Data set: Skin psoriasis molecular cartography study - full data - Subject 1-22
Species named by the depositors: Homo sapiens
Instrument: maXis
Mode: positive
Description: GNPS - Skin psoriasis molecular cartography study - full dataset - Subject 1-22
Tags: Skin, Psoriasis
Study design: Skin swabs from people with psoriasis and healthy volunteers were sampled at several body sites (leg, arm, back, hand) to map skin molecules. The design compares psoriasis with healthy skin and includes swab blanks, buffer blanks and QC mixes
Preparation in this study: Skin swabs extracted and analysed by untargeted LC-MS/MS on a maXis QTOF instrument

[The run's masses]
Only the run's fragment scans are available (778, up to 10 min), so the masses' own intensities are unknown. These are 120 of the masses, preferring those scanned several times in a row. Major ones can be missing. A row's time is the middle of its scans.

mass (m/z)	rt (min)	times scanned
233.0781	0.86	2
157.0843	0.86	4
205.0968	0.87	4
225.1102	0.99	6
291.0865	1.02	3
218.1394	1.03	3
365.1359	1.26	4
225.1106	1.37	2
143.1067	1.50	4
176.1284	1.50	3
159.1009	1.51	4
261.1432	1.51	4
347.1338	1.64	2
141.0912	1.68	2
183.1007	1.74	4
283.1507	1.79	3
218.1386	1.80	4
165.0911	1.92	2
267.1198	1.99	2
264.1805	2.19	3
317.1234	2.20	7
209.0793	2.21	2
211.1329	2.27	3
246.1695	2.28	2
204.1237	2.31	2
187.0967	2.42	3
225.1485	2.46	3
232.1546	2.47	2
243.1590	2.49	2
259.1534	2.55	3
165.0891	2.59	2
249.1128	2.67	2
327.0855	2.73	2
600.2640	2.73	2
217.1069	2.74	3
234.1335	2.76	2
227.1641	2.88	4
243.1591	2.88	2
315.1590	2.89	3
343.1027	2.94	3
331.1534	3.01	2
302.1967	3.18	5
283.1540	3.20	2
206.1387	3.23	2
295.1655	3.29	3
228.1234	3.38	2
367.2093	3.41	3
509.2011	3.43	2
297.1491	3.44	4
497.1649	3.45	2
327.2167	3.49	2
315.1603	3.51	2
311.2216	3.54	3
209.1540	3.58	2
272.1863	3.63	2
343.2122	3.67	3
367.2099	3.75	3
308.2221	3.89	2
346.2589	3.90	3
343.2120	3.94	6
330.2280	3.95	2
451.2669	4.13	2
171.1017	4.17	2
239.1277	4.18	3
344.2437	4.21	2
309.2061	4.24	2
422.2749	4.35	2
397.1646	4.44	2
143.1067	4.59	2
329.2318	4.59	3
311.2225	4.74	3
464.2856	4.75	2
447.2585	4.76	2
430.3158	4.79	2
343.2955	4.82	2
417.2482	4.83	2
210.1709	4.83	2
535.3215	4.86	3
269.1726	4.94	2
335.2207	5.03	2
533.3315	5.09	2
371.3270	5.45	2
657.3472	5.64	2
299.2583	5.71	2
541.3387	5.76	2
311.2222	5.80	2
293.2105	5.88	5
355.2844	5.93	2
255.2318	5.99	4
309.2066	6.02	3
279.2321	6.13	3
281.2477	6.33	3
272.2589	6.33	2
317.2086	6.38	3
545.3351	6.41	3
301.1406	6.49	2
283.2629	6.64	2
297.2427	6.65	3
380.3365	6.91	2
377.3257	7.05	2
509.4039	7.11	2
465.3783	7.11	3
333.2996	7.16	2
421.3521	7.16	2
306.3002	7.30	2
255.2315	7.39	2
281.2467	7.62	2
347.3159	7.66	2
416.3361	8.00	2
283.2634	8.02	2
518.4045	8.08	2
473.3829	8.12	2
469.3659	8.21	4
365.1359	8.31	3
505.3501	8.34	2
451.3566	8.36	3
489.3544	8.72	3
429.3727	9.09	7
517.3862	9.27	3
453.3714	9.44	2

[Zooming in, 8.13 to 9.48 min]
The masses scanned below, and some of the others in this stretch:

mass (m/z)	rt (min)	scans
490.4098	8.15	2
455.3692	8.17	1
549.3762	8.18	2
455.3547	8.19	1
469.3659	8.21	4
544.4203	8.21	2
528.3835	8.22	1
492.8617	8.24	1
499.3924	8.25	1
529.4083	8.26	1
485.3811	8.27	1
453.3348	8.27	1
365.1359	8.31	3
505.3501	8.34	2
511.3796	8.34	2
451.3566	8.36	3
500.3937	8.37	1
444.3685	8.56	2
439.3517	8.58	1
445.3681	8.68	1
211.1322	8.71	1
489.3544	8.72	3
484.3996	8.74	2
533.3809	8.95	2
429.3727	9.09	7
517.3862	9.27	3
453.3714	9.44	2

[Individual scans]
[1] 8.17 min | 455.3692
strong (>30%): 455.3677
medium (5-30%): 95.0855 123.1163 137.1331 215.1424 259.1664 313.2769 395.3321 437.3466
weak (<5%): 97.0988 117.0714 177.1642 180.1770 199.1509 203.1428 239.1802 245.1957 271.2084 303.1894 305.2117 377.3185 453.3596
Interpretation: Fragments with one fitting formula: 137.1331 C10H17+, 123.1163 C9H15+, 95.0855 C7H11+.

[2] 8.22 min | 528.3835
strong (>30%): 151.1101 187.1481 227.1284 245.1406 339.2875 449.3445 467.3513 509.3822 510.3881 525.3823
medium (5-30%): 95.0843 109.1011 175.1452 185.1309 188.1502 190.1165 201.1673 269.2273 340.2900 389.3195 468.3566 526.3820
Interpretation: Fragments with one fitting formula: 109.1011 C8H13+.

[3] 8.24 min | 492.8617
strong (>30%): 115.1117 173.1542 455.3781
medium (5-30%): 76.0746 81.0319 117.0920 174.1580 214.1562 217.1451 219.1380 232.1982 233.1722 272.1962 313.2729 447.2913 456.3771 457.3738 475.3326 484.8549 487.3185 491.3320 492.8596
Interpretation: Fragments with one fitting formula: 117.0920 C6H13O2+, 76.0746 C3H10NO+.

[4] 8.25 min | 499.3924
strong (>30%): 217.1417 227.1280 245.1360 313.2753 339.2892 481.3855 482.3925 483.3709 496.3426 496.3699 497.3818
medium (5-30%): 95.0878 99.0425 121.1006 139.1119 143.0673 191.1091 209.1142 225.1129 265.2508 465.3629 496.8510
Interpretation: Fragments with one fitting formula: 121.1006 C9H13+.

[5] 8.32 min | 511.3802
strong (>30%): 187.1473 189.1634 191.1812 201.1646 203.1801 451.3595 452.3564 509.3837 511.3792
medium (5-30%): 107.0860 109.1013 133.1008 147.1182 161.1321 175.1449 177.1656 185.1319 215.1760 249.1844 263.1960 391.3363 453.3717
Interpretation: The ion is C33H51O4+. Estimated probability 1.00.
Peak formulas, by exact mass:
511.3792 precursor
453.3717 C31H49O2+ (loss of C2H2O2)
451.3595 C31H47O2+ (loss of C2H4O2)
391.3363 C29H43+
249.1844 C16H25O2+
203.1801 C15H23+
201.1646 C15H21+
189.1634 C14H21+
187.1473 C14H19+
185.1319 C14H17+
161.1321 C12H17+
133.1008 C10H13+
109.1013 C8H13+
107.0860 C8H11+

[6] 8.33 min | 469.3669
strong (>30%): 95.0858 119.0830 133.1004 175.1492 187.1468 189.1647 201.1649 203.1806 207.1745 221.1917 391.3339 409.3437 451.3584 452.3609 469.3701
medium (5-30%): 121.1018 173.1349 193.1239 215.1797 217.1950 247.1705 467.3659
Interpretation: The ion is C31H49O3+. Estimated probability 0.99.
Peak formulas, by exact mass:
469.3701 precursor
452.3609 C31H48O2+•
451.3584 C31H47O2+ (loss of H2O)
409.3437 C29H45O+ (loss of C2H4O2)
391.3339 C29H43+ (loss of C2H6O3)
247.1705 C16H23O2+
217.1950 C16H25+
215.1797 C16H23+
207.1745 C14H23O+
203.1806 C15H23+
201.1649 C15H21+
189.1647 C14H21+
187.1468 C14H19+
175.1492 C13H19+
133.1004 C10H13+
121.1018 C9H13+
95.0858 C7H11+

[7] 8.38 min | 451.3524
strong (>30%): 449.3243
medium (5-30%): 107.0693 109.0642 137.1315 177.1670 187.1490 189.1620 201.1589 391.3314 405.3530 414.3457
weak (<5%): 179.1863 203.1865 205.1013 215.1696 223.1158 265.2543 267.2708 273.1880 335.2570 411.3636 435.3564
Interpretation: Tentative composition C29H48NaO2+. Another ion of the same compound would help confirm this.

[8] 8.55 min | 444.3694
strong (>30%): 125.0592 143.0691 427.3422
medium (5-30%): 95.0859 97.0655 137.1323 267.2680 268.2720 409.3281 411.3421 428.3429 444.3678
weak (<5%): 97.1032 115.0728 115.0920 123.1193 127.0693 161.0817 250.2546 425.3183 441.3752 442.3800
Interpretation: Ion C25H50NO5+, likely [M+NH4]+ of C25H46O5; structure open. Estimated probability 0.97.
Peak formulas, by exact mass:
444.3678 precursor
427.3422 C25H47O5+ (loss of NH3)
409.3281 C25H45O4+ (loss of H2O + NH3)
267.2680 C18H35O+
161.0817 C7H13O4+
143.0691 C7H11O3+
137.1323 C10H17+
125.0592 C7H9O2+
97.0655 C6H9O+
95.0859 C7H11+

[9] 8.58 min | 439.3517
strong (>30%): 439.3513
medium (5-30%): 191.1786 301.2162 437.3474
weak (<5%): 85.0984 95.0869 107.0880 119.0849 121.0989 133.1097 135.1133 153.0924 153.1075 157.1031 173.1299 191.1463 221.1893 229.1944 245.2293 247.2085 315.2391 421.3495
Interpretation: Fragments with one fitting formula: 119.0849 C9H11+.

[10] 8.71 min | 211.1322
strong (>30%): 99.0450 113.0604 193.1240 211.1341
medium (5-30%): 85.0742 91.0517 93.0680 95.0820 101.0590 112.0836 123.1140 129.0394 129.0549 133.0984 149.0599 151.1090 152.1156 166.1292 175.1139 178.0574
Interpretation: Ion C12H19O3+, likely [M+H]+ of C12H18O3; structure open.

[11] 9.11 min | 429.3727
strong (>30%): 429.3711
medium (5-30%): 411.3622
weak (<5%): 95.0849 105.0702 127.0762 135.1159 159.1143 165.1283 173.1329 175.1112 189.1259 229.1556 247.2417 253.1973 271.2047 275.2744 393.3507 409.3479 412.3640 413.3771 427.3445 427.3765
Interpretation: The ion is C29H49O2+. Estimated probability 0.96. Likely class: Steroids and steroid derivatives.
Peak formulas, by exact mass:
429.3711 precursor
411.3622 C29H47O+ (loss of H2O)
393.3507 C29H45+ (loss of 2 H2O)
275.2744 C20H35+
271.2047 C19H27O+
247.2417 C18H31+
189.1259 C13H17O+
175.1112 C12H15O+
173.1329 C13H17+
165.1283 C11H17O+
135.1159 C10H15+
127.0762 C7H11O2+
105.0702 C8H9+
95.0849 C7H11+

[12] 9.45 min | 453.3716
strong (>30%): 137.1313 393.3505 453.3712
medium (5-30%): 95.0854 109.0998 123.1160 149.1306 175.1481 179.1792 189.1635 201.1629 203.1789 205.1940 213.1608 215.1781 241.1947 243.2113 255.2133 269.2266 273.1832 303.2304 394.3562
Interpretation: The ion is C31H49O2+. Estimated probability 0.95.
Peak formulas, by exact mass:
453.3712 precursor
393.3505 C29H45+ (loss of C2H4O2)
303.2304 C20H31O2+
273.1832 C18H25O2+
269.2266 C20H29+
243.2113 C18H27+
241.1947 C18H25+
215.1781 C16H23+
205.1940 C15H25+
203.1789 C15H23+
201.1629 C15H21+
189.1635 C14H21+
179.1792 C13H23+
175.1481 C13H19+
137.1313 C10H17+
123.1160 C9H15+
95.0854 C7H11+

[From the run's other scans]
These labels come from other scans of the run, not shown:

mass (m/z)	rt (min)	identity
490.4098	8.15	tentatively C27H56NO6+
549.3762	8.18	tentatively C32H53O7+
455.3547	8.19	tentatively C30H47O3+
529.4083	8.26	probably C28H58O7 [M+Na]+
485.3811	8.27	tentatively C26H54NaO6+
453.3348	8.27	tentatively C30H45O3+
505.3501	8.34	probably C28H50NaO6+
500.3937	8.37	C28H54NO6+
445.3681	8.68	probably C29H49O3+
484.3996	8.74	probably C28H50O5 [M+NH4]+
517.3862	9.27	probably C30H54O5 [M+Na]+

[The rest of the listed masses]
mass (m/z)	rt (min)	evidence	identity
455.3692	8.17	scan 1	unlabelled
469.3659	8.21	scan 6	C31H49O3+
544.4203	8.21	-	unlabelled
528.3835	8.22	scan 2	unlabelled
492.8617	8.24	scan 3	unlabelled
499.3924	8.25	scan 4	unlabelled
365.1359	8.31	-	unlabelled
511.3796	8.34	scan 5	C33H51O4+
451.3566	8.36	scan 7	tentatively C29H48NaO2+
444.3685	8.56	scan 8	probably C25H46O5 [M+NH4]+
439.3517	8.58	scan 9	unlabelled
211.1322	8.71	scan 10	probably C12H18O3 [M+H]+
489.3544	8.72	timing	probably [M+Na]+ of the molecule that gives 484.3996 (C28H50O5)
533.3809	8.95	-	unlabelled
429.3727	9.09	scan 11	C29H49O2+
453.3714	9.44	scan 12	C31H49O2+

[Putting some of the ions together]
- At 8.74 min, 2 masses probably come from one molecule, C28H50O5: 484.3996 [M+NH4]+ and 489.3544 [M+Na]+.